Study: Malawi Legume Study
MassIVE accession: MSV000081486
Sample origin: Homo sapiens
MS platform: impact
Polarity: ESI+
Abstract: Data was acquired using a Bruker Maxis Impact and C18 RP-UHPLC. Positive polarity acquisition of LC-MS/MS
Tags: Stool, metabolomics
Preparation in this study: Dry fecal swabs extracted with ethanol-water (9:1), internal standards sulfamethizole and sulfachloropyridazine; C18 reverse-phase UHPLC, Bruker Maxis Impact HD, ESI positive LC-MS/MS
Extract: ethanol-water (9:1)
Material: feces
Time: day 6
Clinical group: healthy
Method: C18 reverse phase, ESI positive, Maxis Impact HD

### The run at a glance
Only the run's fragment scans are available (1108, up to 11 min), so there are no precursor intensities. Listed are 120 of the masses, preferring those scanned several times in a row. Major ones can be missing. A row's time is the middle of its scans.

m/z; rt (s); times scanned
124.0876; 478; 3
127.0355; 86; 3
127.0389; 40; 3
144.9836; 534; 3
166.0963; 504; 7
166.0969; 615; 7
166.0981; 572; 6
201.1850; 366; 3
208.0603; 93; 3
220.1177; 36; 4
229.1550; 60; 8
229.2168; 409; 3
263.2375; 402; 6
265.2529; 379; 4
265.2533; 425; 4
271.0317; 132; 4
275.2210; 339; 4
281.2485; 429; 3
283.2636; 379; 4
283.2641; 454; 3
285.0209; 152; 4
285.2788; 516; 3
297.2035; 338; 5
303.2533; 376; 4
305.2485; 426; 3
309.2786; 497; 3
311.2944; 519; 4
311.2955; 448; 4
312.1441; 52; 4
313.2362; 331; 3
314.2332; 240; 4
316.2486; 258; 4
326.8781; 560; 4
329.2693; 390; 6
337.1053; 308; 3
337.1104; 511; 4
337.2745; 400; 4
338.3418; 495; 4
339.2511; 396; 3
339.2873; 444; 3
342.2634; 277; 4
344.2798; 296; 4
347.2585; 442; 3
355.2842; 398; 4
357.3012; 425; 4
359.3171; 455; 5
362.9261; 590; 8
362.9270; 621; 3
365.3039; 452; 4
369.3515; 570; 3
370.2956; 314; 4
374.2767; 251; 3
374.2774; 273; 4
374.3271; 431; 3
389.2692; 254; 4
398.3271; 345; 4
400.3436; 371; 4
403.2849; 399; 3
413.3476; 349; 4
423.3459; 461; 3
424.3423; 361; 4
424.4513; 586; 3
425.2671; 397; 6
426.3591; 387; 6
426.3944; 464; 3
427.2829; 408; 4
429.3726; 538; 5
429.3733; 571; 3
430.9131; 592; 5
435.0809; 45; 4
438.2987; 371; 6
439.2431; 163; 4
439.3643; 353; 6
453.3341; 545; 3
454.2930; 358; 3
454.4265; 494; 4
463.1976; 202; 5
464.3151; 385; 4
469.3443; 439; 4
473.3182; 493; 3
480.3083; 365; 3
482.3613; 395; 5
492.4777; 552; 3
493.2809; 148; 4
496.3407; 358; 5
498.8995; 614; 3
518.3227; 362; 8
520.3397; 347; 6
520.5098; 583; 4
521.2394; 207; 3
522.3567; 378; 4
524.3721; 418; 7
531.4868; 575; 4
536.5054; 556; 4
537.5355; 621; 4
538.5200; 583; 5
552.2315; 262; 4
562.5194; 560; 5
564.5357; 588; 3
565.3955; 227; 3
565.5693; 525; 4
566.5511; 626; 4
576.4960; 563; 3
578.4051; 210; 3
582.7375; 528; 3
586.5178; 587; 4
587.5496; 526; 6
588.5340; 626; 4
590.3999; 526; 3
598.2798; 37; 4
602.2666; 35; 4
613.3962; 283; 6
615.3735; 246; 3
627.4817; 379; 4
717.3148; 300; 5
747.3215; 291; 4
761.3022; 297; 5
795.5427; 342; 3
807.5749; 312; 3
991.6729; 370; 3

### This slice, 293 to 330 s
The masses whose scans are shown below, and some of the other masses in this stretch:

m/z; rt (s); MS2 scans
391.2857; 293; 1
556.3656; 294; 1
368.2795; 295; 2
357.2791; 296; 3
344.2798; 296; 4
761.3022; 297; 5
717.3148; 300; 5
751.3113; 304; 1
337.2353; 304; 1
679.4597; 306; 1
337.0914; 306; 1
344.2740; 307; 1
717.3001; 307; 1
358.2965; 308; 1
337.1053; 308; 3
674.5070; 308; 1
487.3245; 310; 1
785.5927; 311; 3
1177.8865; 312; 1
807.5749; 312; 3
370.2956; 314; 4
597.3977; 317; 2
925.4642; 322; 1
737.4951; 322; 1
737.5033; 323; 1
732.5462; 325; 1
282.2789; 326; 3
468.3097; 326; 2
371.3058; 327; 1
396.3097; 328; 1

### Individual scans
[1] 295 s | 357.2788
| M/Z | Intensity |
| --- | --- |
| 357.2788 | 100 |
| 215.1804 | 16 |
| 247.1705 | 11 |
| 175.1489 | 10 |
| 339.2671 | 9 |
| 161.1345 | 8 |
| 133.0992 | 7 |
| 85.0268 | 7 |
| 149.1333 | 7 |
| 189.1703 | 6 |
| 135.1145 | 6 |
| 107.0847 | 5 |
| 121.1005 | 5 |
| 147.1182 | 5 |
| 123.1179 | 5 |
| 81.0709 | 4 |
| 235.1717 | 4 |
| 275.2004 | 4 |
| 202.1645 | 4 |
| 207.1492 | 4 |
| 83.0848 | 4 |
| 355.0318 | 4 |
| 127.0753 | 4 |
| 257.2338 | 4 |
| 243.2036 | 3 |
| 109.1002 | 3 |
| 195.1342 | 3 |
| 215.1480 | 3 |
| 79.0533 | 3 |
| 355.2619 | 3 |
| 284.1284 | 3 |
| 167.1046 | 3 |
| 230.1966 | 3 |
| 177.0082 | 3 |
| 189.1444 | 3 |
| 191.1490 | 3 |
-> The ion is C24H37O2+.

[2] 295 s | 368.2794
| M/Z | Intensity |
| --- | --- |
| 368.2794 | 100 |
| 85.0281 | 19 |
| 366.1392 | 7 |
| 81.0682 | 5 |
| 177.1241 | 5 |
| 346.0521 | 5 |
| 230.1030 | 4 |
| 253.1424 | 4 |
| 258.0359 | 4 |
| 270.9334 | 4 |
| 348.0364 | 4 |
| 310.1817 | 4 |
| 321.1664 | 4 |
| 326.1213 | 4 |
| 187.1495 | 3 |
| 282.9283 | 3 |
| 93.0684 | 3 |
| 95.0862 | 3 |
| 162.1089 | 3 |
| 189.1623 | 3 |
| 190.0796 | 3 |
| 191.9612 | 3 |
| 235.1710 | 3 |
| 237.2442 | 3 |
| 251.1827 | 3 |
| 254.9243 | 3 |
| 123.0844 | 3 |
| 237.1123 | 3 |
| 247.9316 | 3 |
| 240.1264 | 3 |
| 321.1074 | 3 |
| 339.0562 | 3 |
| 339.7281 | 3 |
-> Ion formula probably C21H38NO4+.

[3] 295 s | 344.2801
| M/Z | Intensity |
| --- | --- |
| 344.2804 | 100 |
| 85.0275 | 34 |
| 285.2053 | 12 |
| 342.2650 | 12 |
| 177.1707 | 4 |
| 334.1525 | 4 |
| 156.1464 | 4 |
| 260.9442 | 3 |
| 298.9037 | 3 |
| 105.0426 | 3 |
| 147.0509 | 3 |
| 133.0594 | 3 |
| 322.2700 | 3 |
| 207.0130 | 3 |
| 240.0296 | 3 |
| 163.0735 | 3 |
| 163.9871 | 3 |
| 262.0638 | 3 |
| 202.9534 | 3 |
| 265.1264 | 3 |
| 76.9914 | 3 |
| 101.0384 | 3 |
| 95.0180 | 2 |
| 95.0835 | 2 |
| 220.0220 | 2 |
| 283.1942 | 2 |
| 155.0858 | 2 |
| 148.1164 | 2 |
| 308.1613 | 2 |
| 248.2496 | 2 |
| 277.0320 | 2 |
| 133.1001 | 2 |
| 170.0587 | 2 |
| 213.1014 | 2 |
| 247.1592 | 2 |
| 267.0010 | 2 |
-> The ion is C19H38NO4+. Class: Fatty Acyls.
Peak assignments: m/z 344.2804 C19H38NO4+ precursor; m/z 285.2053 C16H29O4+ loss of C3H9N; m/z 155.0858 C12H11+; m/z 133.1001 C10H13+; m/z 101.0384 C8H5+; m/z 85.0275 C4H5O2+

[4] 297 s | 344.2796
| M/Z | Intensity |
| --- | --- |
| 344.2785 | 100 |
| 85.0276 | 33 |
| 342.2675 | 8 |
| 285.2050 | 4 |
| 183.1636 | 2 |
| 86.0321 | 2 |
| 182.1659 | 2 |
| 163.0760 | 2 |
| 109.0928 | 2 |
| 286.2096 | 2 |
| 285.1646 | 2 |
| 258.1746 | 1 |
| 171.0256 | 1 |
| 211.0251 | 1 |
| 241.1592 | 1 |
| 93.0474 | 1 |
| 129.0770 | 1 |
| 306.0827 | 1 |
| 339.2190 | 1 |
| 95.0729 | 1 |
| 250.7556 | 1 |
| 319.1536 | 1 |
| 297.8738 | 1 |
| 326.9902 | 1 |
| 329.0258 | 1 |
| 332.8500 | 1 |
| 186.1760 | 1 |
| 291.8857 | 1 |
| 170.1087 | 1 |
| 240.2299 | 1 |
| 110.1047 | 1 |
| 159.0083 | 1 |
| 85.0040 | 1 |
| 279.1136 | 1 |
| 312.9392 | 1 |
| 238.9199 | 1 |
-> The ion is C19H38NO4+.
Peak assignments: m/z 344.2785 C19H38NO4+ precursor; m/z 285.2050 C16H29O4+ loss of C3H9N; m/z 163.0760 C10H11O2+; m/z 85.0276 C4H5O2+

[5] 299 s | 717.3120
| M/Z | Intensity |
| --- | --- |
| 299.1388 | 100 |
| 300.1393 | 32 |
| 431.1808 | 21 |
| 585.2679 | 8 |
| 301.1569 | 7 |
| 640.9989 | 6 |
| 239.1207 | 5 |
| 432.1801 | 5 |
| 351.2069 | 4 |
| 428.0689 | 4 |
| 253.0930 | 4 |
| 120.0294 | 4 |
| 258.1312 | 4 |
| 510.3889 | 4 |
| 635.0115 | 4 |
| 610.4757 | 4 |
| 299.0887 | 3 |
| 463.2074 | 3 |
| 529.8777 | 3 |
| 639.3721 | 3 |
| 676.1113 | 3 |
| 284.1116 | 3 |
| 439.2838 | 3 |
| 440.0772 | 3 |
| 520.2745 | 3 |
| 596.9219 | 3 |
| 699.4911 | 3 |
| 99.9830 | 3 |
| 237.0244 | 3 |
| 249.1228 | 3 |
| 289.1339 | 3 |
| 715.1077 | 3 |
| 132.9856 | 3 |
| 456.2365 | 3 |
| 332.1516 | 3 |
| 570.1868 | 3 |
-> Ion formula probably C38H45N4O10+. A better scan would help confirm this.
Chance of each structure for C38H44N4O10 [M+H]+: C=CC1=C(C)C(=Cc2[nH]c(Cc3[nH]c(C=C4NC(=O)C(C)=C4C=C)c(C)c3CCC(=O)O)c(CCC(=O)OC3OCC(O)C(O)C3O)c2C)NC1=O, p=0.25; not listed, p=0.75
Peak assignments: m/z 432.1801 C26H26NO5+; m/z 431.1808 C22H27N2O7+; m/z 351.2069 C22H27N2O2+; m/z 299.1388 C17H19N2O3+

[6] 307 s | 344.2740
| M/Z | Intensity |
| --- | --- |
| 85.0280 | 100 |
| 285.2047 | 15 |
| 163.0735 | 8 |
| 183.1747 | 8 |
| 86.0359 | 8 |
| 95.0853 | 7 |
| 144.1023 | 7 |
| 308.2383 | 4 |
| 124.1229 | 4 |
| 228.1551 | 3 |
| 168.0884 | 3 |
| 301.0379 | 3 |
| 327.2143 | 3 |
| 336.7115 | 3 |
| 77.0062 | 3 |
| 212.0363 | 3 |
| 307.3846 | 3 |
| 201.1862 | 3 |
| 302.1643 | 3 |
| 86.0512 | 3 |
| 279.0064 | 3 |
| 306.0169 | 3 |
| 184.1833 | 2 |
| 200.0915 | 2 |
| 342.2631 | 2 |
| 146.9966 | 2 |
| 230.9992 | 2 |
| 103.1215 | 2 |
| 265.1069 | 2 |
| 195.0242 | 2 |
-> Small ions: 144.1023 C7H14NO2+, 95.0853 C7H11+, 85.0280 C4H5O2+.

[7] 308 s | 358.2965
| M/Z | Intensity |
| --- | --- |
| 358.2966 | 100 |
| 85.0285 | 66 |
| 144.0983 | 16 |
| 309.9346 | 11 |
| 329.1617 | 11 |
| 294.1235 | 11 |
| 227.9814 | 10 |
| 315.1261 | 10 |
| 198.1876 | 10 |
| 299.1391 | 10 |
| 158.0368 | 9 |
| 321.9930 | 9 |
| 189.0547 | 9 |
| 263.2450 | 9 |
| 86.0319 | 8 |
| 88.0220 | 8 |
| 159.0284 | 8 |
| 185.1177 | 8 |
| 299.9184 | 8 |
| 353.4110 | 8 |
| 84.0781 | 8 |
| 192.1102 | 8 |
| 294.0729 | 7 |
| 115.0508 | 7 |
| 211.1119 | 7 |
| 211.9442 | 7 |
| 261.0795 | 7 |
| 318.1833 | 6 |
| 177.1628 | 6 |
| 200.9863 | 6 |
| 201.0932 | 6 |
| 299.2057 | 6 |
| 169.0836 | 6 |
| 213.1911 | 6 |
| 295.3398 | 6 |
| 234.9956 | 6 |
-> Ion formula probably C20H40NO4+. A better scan would help confirm this.

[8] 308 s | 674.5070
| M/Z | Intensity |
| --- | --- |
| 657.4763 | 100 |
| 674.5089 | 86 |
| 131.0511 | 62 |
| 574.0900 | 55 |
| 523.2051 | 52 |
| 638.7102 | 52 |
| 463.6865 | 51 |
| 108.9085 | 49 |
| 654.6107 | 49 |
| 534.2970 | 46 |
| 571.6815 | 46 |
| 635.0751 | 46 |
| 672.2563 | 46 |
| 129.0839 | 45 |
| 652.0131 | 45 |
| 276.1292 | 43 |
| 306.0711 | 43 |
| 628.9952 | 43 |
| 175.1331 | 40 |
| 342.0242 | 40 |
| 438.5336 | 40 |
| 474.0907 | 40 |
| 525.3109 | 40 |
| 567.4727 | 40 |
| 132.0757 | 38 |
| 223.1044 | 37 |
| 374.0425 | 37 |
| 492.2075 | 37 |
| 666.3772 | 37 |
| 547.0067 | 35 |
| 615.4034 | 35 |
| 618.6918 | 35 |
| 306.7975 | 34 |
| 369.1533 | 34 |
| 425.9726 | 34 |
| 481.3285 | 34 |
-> Ion formula probably C33H72NO12+. A better scan would help confirm this. Some main peaks are unassigned, so the spectrum may be mixed.

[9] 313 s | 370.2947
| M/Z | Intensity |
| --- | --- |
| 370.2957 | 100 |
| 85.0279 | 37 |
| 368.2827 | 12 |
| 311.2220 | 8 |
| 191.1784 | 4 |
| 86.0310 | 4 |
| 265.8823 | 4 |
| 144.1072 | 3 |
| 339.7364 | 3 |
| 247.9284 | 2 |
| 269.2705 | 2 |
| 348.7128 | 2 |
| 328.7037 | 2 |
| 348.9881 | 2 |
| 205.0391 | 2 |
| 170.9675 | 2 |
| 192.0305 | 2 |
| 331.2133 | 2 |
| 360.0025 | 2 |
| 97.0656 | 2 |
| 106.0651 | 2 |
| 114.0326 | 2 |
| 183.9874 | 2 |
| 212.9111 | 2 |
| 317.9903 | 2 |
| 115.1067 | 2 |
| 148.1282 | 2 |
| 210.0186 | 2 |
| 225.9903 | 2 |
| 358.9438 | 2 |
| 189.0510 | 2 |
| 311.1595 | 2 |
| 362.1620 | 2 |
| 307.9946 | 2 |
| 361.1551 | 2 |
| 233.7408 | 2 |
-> The ion is C21H40NO4+.
Peak assignments: m/z 370.2957 C21H40NO4+ precursor; m/z 311.2220 C18H31O4+ loss of C3H9N; m/z 191.1784 C14H23+; m/z 106.0651 C7H8N+; m/z 97.0656 C6H9O+; m/z 85.0279 C4H5O2+

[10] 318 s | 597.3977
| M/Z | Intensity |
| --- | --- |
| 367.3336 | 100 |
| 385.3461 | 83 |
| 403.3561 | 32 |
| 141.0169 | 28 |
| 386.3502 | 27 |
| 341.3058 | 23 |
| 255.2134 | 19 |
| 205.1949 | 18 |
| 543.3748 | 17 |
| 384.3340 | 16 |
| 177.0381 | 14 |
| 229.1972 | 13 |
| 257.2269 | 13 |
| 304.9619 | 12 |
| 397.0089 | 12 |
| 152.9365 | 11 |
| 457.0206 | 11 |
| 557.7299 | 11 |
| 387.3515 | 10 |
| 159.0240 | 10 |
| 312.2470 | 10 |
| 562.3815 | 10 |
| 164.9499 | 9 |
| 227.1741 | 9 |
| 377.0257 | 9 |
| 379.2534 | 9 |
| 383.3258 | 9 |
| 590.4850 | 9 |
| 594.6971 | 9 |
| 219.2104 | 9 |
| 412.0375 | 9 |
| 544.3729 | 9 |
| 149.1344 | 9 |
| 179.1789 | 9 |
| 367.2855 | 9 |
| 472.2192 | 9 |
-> The ion is C33H57O9+. A better scan would help confirm this.
Peak assignments: m/z 403.3561 C27H47O2+; m/z 385.3461 C27H45O+; m/z 367.3336 C27H43+; m/z 367.2855 C22H39O4+; m/z 341.3058 C21H41O3+; m/z 257.2269 C19H29+; m/z 219.2104 C16H27+; m/z 205.1949 C15H25+; m/z 179.1789 C13H23+; m/z 177.0381 C6H9O6+

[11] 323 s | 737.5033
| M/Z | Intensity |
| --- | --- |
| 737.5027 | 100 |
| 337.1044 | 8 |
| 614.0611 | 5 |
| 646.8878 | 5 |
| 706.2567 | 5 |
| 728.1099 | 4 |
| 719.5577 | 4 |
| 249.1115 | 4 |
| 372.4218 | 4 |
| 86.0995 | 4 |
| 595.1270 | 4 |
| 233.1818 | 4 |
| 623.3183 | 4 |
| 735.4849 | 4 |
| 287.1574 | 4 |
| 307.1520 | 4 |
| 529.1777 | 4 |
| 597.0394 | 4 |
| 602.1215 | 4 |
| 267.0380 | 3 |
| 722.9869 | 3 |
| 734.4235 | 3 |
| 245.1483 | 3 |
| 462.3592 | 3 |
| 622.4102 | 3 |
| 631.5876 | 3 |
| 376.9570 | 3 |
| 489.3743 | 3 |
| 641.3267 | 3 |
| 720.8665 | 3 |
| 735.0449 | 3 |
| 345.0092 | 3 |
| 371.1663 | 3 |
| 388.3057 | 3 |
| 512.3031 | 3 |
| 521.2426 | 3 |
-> Ion formula probably C36H74NaO13+. Another ion of the same compound would help confirm this.

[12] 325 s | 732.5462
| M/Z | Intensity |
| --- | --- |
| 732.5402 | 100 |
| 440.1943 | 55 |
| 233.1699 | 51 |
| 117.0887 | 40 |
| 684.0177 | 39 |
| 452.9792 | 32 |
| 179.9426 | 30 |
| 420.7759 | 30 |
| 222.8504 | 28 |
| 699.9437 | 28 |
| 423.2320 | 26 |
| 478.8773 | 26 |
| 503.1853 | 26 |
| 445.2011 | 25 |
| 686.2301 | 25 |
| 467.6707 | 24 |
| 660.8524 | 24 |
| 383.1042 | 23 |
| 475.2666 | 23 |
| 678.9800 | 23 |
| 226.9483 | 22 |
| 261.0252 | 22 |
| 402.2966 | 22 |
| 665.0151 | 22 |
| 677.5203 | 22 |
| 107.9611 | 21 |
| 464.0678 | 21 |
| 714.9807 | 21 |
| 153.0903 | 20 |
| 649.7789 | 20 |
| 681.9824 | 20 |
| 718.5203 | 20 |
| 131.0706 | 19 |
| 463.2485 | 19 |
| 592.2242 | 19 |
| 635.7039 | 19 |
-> Ion formula probably C36H78NO13+. A better scan would help confirm this. Some main peaks are unassigned, so the spectrum may be mixed.

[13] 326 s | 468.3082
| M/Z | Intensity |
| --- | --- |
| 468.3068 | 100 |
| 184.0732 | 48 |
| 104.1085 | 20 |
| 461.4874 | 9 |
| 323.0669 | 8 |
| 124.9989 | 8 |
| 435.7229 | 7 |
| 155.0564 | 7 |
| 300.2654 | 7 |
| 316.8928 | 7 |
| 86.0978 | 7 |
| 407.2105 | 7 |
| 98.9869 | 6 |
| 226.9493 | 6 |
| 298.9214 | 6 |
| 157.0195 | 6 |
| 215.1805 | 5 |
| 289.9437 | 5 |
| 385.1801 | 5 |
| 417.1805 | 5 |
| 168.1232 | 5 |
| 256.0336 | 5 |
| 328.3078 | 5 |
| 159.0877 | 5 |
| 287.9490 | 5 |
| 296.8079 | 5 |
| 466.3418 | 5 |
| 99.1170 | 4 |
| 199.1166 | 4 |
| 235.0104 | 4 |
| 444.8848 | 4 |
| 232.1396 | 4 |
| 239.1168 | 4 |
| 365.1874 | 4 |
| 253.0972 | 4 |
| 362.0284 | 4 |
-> Ion formula probably C22H47NO7P+.

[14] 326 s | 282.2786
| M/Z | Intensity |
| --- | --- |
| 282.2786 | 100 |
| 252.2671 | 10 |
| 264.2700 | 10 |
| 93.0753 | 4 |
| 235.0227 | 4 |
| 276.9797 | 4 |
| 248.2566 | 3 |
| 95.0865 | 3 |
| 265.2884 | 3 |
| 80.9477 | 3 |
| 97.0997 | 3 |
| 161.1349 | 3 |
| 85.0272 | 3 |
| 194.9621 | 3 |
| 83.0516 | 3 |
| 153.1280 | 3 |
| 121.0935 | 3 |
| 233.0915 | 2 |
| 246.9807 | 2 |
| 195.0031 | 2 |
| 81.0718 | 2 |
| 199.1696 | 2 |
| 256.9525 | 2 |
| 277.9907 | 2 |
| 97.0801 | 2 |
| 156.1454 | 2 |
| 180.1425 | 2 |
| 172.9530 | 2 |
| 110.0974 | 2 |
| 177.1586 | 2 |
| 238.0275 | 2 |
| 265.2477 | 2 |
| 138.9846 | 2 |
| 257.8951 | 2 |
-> The ion is C18H36NO+.

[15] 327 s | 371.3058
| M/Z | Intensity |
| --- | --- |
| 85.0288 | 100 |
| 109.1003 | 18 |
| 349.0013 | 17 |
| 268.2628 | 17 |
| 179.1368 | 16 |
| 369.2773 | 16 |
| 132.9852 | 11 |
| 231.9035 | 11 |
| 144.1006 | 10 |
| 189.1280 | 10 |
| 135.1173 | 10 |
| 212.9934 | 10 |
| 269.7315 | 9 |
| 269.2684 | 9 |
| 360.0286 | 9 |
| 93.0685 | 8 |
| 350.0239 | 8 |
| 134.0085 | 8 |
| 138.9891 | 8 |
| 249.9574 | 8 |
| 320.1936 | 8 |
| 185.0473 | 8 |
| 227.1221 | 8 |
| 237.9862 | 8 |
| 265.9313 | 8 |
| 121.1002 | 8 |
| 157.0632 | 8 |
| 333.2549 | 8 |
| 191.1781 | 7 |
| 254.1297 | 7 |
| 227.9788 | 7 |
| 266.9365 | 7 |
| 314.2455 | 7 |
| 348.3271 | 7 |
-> Small ions: 135.1173 C10H15+, 85.0288 C4H5O2+.

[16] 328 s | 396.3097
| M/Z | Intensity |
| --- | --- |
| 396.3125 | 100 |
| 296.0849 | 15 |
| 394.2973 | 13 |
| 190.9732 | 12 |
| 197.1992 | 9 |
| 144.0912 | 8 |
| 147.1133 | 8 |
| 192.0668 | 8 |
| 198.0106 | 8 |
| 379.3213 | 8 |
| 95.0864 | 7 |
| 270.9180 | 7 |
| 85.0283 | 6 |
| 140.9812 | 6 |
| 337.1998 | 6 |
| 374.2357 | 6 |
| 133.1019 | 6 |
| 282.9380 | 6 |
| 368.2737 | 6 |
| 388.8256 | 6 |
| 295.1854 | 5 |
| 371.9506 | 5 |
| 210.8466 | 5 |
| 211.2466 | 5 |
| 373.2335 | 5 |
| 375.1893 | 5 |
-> Ion formula probably C23H42NO4+. A better scan would help confirm this.

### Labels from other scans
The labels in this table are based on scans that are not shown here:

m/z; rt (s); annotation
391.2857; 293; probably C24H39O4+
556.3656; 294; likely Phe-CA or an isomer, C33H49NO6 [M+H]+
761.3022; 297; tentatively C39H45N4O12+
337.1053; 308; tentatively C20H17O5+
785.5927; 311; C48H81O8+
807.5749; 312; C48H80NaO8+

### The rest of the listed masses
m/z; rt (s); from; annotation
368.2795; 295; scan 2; tentatively C21H38NO4+
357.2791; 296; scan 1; probably C24H37O2+
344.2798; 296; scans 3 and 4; C19H38NO4+
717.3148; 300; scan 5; tentatively C38H45N4O10+
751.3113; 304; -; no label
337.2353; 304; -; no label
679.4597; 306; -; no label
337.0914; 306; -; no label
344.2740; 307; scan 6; no label
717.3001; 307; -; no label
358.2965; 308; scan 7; tentatively C20H40NO4+
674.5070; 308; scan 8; tentatively C33H72NO12+ (the spectrum may be mixed)
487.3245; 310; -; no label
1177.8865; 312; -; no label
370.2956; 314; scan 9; C21H40NO4+
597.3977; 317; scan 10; probably C33H57O9+
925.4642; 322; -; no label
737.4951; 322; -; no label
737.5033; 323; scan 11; tentatively C36H74NaO13+
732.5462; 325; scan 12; tentatively C36H78NO13+ (the spectrum may be mixed)
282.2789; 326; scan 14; probably C18H36NO+
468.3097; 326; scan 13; tentatively C22H47NO7P+
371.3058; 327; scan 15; no label
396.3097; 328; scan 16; tentatively C23H42NO4+